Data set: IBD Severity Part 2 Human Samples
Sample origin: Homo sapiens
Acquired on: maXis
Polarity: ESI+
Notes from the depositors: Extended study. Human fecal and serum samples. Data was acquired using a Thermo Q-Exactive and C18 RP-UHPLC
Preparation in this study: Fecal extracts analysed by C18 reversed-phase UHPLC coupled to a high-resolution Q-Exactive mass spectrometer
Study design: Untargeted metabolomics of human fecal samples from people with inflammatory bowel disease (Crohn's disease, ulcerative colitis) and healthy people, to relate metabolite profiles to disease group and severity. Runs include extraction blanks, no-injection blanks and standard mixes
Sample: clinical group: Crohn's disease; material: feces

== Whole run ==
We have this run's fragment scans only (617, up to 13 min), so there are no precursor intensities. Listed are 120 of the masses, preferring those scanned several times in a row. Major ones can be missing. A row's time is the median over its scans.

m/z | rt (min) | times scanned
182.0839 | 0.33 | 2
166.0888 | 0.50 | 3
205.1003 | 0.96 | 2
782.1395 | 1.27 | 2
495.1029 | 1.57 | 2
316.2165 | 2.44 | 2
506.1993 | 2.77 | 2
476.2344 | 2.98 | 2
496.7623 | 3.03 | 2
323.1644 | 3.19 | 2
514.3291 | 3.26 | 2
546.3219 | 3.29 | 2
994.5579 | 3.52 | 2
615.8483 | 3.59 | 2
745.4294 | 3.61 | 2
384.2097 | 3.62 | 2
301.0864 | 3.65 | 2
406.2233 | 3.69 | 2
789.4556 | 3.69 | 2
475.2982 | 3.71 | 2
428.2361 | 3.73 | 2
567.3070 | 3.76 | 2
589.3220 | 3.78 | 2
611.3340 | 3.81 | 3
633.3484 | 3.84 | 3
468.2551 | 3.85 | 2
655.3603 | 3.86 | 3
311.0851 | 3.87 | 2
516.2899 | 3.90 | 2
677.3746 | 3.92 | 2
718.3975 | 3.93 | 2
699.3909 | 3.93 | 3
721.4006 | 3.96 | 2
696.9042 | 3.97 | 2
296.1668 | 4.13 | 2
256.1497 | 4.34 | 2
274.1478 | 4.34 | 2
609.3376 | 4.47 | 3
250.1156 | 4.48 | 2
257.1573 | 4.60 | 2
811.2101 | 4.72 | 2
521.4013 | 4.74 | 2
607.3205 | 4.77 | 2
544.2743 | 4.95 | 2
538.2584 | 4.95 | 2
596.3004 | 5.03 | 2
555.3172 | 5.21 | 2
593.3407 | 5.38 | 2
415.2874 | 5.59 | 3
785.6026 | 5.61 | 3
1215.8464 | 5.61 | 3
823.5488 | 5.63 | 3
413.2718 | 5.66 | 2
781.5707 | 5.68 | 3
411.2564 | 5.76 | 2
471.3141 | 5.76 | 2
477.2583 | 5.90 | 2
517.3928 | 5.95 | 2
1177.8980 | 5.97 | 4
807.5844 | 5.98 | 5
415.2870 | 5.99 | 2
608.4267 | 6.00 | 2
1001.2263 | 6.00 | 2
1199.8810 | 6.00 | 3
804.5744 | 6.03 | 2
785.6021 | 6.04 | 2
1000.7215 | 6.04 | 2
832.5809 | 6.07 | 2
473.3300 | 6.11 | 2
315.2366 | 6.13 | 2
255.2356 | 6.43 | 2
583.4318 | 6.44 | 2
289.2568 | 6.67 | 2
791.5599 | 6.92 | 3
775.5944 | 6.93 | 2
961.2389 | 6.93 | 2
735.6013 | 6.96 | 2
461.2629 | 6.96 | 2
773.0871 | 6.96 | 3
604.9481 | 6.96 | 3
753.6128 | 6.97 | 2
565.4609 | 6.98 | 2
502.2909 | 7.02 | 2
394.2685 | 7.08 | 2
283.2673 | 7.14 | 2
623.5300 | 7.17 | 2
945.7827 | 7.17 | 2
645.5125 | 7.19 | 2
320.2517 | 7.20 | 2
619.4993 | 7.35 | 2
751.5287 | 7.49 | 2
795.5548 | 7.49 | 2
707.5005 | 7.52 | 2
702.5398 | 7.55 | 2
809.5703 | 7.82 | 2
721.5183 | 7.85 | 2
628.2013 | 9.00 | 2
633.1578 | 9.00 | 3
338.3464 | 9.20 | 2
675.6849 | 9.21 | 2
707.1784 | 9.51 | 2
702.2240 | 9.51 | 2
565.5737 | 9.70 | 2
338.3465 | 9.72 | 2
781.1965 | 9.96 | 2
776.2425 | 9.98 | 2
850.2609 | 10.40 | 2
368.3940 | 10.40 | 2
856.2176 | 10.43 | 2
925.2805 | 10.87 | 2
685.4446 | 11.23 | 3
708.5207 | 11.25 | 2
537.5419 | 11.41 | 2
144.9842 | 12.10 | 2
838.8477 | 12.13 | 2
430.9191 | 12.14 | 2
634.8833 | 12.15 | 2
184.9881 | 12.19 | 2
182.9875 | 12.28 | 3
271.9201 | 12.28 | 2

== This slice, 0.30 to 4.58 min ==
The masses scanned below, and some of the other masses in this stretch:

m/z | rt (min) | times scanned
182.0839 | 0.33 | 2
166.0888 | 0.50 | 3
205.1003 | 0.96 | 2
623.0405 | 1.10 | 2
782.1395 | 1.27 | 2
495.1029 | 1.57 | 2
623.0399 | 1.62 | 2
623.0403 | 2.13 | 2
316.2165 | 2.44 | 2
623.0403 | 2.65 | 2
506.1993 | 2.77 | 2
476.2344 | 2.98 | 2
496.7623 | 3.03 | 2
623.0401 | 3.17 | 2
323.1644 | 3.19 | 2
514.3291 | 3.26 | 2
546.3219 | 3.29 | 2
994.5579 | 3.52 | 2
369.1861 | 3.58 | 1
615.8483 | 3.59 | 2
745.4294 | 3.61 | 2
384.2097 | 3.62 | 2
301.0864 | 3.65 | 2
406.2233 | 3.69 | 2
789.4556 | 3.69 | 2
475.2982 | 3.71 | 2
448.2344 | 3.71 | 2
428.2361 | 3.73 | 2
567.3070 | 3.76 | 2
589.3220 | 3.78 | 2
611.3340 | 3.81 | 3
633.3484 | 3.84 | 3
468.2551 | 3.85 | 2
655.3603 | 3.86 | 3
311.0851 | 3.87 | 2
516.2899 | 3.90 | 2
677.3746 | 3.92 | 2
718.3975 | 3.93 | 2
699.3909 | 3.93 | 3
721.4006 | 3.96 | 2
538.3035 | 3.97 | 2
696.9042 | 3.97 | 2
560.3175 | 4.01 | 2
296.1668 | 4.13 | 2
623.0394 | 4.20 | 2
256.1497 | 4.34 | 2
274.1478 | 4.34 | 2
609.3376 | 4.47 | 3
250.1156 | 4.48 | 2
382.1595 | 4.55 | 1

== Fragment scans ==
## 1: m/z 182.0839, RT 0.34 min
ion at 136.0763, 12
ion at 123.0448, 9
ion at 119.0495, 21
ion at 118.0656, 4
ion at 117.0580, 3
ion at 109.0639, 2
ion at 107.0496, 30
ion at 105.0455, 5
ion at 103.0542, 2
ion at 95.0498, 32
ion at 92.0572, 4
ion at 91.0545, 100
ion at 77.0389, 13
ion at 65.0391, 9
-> [M+H]+ of C9H11NO3; best candidate, uncertain: Tyrosine, NC(Cc1ccc(O)cc1)C(=O)O. Confidence 0.63. Likely class: Carboxylic acids and derivatives.
Structure candidates for C9H11NO3 [M+H]+, most likely first: 63% Tyrosine, NC(Cc1ccc(O)cc1)C(=O)O | 37% other
Annotated peaks: 65.0391 = C5H5+ | 77.0389 = C6H5+ | 91.0545 = C7H7+ | 95.0498 = C6H7O+ | 107.0496 = C7H7O+ | 119.0495 = C8H7O+ | 123.0448 = C7H7O2+ | 136.0763 = C8H10NO+

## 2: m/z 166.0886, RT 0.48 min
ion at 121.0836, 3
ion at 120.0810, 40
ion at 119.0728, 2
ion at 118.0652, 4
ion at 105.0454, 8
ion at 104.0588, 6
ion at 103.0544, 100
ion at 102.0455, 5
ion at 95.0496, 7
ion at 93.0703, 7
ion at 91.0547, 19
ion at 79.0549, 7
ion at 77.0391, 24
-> [M+H]+ of C9H11NO2; a weak lead is Phenylalanine, NC(Cc1ccccc1)C(=O)O or something close to it. Confidence 0.54.
Structure candidates for C9H11NO2 [M+H]+, most likely first: 36% Phenylalanine, NC(Cc1ccccc1)C(=O)O | 64% other
Annotated peaks: 77.0391 = C6H5+ | 79.0549 = C6H7+ | 91.0547 = C7H7+ | 93.0703 = C7H9+ | 95.0496 = C6H7O+ | 103.0544 = C8H7+ | 120.0810 = C8H10N+

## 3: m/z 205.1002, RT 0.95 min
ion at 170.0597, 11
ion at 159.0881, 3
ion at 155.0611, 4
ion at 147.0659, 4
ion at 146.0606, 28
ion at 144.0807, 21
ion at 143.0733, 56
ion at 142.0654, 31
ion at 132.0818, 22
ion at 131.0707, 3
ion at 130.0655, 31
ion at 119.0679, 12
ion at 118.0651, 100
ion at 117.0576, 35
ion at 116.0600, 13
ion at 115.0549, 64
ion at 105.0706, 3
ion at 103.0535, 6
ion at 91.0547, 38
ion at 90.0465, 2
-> C11H13N2O2+; most likely C11H12N2O2 as [M+H]+. No structure assigned. Confidence 0.86. Likely class: Indoles and derivatives.
Structure candidates for C11H12N2O2 [M+H]+, most likely first: 16% Tryptophan, NC(Cc1c[nH]c2ccccc12)C(=O)O | 84% other
Annotated peaks: 91.0547 = C7H7+ | 103.0535 = C8H7+ | 115.0549 = C9H7+ | 118.0651 = C8H8N+ | 130.0655 = C9H8N+ | 132.0818 = C9H10N+ | 142.0654 = C10H8N+ | 144.0807 = C10H10N+ | 146.0606 = C9H8NO+ | 155.0611 = C10H7N2+ | 170.0597 = C11H8NO+

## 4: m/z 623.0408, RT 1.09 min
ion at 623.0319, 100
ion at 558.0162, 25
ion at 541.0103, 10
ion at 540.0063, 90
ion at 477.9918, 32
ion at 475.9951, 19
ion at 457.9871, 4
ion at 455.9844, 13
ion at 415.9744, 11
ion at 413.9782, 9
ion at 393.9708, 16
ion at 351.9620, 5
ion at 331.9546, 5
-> Likely inorganic or metal-containing ion. This scan alone may not settle the call. Confidence 0.76.

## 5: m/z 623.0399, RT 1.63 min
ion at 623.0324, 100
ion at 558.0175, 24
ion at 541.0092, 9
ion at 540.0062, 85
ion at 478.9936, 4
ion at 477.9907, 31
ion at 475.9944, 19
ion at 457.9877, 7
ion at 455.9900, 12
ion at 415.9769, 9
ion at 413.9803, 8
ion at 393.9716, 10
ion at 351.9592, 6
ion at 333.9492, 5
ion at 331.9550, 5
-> Likely inorganic or metal-containing ion. This scan alone may not settle the call. Confidence 0.73.

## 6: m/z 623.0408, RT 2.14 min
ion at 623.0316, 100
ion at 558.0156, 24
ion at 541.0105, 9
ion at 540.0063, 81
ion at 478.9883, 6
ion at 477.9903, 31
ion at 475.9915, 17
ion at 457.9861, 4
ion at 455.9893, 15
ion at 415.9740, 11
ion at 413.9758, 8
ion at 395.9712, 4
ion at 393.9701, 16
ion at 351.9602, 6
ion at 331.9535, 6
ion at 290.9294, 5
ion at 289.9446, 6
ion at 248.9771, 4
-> Likely inorganic or metal-containing ion. This scan alone may not settle the call. Confidence 0.76.

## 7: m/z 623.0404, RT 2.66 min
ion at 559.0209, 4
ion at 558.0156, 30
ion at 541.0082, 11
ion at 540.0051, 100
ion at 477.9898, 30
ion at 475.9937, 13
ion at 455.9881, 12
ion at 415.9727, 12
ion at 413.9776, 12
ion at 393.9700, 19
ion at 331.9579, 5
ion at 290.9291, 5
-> Likely inorganic or metal-containing ion. This scan alone may not settle the call. Confidence 0.71.

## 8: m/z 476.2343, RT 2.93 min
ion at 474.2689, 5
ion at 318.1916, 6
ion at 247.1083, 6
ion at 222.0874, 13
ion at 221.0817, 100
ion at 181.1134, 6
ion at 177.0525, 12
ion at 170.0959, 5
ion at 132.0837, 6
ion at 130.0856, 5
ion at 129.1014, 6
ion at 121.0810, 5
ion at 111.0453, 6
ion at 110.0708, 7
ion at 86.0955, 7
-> Tentative composition C25H34NO8+. This scan alone may not settle the call. Confidence 0.87.
Annotated peaks: 86.0955 = C5H12N+ | 111.0453 = C6H7O2+ | 130.0856 = C6H12NO2+ | 170.0959 = C12H12N+ | 177.0525 = C10H9O3+ | 247.1083 = C18H15O+ | 318.1916 = C15H28NO6+

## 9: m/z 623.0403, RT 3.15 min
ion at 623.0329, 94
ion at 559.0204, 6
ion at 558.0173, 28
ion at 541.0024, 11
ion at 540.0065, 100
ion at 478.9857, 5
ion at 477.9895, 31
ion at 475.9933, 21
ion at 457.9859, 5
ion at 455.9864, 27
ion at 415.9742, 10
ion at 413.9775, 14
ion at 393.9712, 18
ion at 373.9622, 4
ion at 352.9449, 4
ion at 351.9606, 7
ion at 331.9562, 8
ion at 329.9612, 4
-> Likely inorganic or metal-containing ion. This scan alone may not settle the call. Confidence 0.71.

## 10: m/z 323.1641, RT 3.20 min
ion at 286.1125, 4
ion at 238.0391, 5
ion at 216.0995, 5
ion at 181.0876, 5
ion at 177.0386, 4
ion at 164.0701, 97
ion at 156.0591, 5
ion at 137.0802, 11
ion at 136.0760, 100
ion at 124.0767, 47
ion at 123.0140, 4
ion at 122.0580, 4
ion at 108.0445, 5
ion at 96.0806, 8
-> Tentative composition C16H23N2O5+. This scan alone may not settle the call. Confidence 0.88.
Annotated peaks: 96.0806 = C6H10N+ | 108.0445 = C6H6NO+ | 122.0580 = C7H8NO+ | 124.0767 = C7H10NO+ | 136.0760 = C8H10NO+ | 164.0701 = C9H10NO2+ | 216.0995 = C13H14NO2+

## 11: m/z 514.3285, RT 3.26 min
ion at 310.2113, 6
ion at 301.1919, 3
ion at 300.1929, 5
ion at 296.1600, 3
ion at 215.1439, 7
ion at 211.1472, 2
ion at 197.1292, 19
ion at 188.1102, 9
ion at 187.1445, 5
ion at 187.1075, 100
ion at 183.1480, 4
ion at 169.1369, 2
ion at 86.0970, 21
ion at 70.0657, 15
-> Tentative composition C24H44N5O7+. Confidence 0.67.
Annotated peaks: 70.0657 = C4H8N+ | 86.0970 = C5H12N+ | 187.1075 = C8H15N2O3+ | 187.1445 = C9H19N2O2+ | 215.1439 = C15H19O+ | 300.1929 = C14H26N3O4+

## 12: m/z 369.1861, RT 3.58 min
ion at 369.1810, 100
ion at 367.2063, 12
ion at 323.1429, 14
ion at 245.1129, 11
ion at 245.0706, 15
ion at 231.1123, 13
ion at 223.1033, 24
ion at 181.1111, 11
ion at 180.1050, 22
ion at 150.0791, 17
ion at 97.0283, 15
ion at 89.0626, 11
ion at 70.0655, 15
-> Tentative composition C21H25N2O4+. This scan alone may not settle the call.

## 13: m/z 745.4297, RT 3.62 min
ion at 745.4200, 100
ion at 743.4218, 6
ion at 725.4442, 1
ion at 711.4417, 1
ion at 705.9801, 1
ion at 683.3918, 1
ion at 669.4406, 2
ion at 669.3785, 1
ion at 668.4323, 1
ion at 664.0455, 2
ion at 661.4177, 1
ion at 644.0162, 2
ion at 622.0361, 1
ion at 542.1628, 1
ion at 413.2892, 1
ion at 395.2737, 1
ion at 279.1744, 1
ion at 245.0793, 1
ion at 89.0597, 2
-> Tentative composition C32H66NaO17+. Another ion of the same compound would help confirm this.

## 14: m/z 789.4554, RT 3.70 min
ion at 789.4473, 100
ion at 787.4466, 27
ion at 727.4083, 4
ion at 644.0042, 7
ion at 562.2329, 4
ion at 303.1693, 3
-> Tentative composition C34H70NaO18+. Another ion of the same compound would help confirm this.

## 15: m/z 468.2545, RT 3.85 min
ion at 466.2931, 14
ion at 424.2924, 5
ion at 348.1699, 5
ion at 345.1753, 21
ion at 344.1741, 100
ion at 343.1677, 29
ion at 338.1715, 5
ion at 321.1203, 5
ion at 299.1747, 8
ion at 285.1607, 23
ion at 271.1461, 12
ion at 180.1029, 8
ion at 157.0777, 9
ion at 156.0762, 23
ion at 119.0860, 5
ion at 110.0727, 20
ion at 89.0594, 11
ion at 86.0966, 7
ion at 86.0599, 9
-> Tentative composition C26H34N3O5+. This scan alone may not settle the call. Confidence 0.70.
Annotated peaks: 86.0599 = C4H8NO+ | 86.0966 = C5H12N+ | 119.0860 = C9H11+ | 156.0762 = C6H10N3O2+ | 180.1029 = C10H14NO2+ | 271.1461 = C21H19+ | 321.1203 = C19H17N2O3+ | 343.1677 = C24H23O2+ | 348.1699 = C21H22N3O2+

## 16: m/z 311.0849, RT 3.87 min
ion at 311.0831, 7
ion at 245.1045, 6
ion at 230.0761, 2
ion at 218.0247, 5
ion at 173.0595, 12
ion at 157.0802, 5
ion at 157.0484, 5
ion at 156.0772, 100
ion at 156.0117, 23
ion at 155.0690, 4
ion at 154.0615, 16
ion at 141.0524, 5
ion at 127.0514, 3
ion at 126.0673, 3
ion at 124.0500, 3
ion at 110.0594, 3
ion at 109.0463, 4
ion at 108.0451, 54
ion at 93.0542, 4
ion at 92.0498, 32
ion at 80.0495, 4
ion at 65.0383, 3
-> [M+H]+ of C12H14N4O4S; best candidate, uncertain: Sulfadimethoxine, COc1cc(NS(=O)(=O)c2ccc(N)cc2)nc(OC)n1. This scan alone may not settle the call. Confidence 0.66.
Structure candidates for C12H14N4O4S [M+H]+, most likely first: 66% Sulfadimethoxine, COc1cc(NS(=O)(=O)c2ccc(N)cc2)nc(OC)n1 | 7% Sulfadoxine, COc1ncnc(NS(=O)(=O)c2ccc(N)cc2)c1OC | 5% sulphamoprine, COc1cc(OC)nc(NS(=O)(=O)c2ccc(N)cc2)n1 | 22% other
Annotated peaks: 92.0498 = C6H6N+ | 108.0451 = C6H6NO+ | 155.0690 = C8H11O3+ | 156.0117 = C6H6NO2S+ | 218.0247 = C11H8NO2S+ | 245.1045 = C12H13N4O2+

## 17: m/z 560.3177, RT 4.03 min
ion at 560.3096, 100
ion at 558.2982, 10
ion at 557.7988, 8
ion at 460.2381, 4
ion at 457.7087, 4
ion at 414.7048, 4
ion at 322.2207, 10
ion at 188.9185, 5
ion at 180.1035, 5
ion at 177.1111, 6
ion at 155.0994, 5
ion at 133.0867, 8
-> Tentative composition C29H47NNaO8+. Another ion of the same compound would help confirm this.

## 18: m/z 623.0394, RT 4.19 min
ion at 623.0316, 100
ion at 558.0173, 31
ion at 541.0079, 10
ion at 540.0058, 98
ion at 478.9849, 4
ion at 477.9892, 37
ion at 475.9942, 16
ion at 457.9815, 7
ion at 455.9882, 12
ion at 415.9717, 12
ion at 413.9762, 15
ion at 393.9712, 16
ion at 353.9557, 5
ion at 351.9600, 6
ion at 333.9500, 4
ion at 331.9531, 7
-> Likely inorganic or metal-containing ion. This scan alone may not settle the call. Confidence 0.75.

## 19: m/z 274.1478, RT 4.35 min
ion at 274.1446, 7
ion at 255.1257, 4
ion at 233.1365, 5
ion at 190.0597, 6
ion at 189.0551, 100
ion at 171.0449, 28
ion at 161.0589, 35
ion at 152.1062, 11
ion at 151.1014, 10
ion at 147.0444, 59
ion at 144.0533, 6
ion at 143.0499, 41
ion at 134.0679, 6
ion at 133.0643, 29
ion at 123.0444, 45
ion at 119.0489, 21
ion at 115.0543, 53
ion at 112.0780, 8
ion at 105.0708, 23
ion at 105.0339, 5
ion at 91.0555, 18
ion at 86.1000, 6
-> [M+H]+ of C16H19NO3; best candidate, uncertain: O=C(C=CC=Cc1ccc(O)c(O)c1)N1CCCCC1. Confidence 0.65.
Structure candidates for C16H19NO3 [M+H]+, most likely first: 65% O=C(C=CC=Cc1ccc(O)c(O)c1)N1CCCCC1 | 3% O=C(C=CC=Cc1cccc(O)c1O)N1CCCCC1 (in silico) | 32% other
Annotated peaks: 91.0555 = C7H7+ | 105.0339 = C7H5O+ | 105.0708 = C8H9+ | 115.0543 = C9H7+ | 119.0489 = C8H7O+ | 123.0444 = C7H7O2+ | 133.0643 = C9H9O+ | 143.0499 = C10H7O+ | 147.0444 = C9H7O2+ | 152.1062 = C9H14NO+ | 161.0589 = C10H9O2+ | 171.0449 = C11H7O2+ | 189.0551 = C11H9O3+ | 274.1446 = C16H20NO3+ (precursor)

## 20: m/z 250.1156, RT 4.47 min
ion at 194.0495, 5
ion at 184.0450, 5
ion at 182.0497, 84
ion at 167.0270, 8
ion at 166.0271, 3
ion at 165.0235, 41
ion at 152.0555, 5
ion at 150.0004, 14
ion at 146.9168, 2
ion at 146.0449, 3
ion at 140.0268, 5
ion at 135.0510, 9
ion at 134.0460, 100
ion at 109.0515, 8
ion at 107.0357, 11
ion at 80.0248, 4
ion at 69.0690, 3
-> C11H16N5S+; most likely C11H15N5S as [M+H]+. No structure assigned. Confidence 0.90. Likely class: Imidazopyrimidines. This scan alone may not settle the call.
Structure candidates for C11H15N5S [M+H]+, most likely first: 31% N-(3-methylbut-2-enyl)-2-methylsulfanyl-7H-purin-6-amine, CSc1nc(NCC=C(C)C)c2[nH]cnc2n1 | 69% other
Annotated peaks: 107.0357 = C4H3N4+ | 109.0515 = C4H5N4+ | 134.0460 = C5H4N5+ | 140.0268 = C5H6N3S+ | 165.0235 = C6H5N4S+ | 182.0497 = C6H8N5S+ | 194.0495 = C7H8N5S+

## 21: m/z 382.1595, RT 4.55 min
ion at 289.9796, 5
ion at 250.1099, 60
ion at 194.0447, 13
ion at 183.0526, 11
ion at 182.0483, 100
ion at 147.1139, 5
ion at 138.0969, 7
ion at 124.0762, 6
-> [M+H]+ of C16H23N5O4S, probably CSc1nc(NCC=C(C)C)c2ncn(C3OC(CO)C(O)C3O)c2n1. Confidence 0.76. Likely class: Purine nucleosides.
Structure candidates for C16H23N5O4S [M+H]+, most likely first: 76% CSc1nc(NCC=C(C)C)c2ncn(C3OC(CO)C(O)C3O)c2n1 | 24% other
Annotated peaks: 124.0762 = C7H10NO+ | 147.1139 = C6H15N2O2+

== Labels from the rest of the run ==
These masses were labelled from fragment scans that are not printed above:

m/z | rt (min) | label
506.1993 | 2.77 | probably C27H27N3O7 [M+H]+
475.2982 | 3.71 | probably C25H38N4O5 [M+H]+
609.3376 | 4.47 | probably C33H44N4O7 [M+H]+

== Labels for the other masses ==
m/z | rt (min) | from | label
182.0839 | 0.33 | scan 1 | tentatively Tyrosine, C9H11NO3 [M+H]+
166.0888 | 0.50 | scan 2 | tentatively Phenylalanine or an isomer, C9H11NO2 [M+H]+
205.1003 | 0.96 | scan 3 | probably C11H12N2O2 [M+H]+
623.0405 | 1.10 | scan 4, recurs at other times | probably an inorganic or metal-containing ion (perhaps background, or a peak's tail)
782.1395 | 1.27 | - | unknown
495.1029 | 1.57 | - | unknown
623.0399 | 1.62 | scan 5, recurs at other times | probably an inorganic or metal-containing ion (perhaps background, or a peak's tail)
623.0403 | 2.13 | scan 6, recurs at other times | probably an inorganic or metal-containing ion (perhaps background, or a peak's tail)
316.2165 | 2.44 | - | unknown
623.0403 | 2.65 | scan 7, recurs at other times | probably an inorganic or metal-containing ion (perhaps background, or a peak's tail)
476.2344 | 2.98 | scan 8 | tentatively C25H34NO8+
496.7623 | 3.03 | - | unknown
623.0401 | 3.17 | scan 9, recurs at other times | probably an inorganic or metal-containing ion (perhaps background, or a peak's tail)
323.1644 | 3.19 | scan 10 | tentatively C16H23N2O5+
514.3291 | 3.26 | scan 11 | tentatively C24H44N5O7+
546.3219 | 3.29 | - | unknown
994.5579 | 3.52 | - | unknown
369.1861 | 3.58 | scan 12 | tentatively C21H25N2O4+
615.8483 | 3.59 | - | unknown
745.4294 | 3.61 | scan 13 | tentatively C32H66NaO17+, in a PEG-type series, so probably a contaminant
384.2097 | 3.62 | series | probably a PEG-type polymer or detergent, one of a series 44.026 Da apart in neutral mass
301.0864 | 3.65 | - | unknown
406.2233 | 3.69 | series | probably a PEG-type polymer or detergent, one of a series 44.026 Da apart in neutral mass
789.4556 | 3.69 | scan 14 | tentatively C34H70NaO18+, in a PEG-type series, so probably a contaminant
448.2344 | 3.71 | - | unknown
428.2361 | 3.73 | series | probably a PEG-type polymer or detergent, one of a series 44.026 Da apart in neutral mass
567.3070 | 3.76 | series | probably a PEG-type polymer or detergent, one of a series 44.026 Da apart in neutral mass
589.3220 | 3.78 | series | probably a PEG-type polymer or detergent, one of a series 44.026 Da apart in neutral mass
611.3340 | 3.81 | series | probably a PEG-type polymer or detergent, one of a series 44.026 Da apart in neutral mass
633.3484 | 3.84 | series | probably a PEG-type polymer or detergent, one of a series 44.026 Da apart in neutral mass
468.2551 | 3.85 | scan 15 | tentatively C26H34N3O5+
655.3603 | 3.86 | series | probably a PEG-type polymer or detergent, one of a series 44.026 Da apart in neutral mass
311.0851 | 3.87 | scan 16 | tentatively Sulfadimethoxine, C12H14N4O4S [M+H]+, often an added standard
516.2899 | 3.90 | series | probably a PEG-type polymer or detergent, one of a series 44.026 Da apart in neutral mass
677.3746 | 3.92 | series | probably a PEG-type polymer or detergent, one of a series 44.026 Da apart in neutral mass
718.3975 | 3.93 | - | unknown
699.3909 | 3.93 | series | probably a PEG-type polymer or detergent, one of a series 44.026 Da apart in neutral mass
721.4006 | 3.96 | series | probably a PEG-type polymer or detergent, one of a series 44.026 Da apart in neutral mass
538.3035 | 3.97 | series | probably a PEG-type polymer or detergent, one of a series 44.026 Da apart in neutral mass
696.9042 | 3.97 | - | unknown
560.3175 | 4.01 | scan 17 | tentatively C29H47NNaO8+, in a PEG-type series, so probably a contaminant
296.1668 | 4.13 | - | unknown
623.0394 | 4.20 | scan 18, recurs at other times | probably an inorganic or metal-containing ion (perhaps background, or a peak's tail)
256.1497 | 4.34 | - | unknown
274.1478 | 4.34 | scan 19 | tentatively O=C(C=CC=Cc1ccc(O)c(O)c1)N1CCCCC1, C16H19NO3 [M+H]+
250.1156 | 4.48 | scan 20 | probably C11H15N5S [M+H]+
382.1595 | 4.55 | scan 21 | likely CSc1nc(NCC=C(C)C)c2ncn(C3OC(CO)C(O)C3O)c2n1, C16H23N5O4S [M+H]+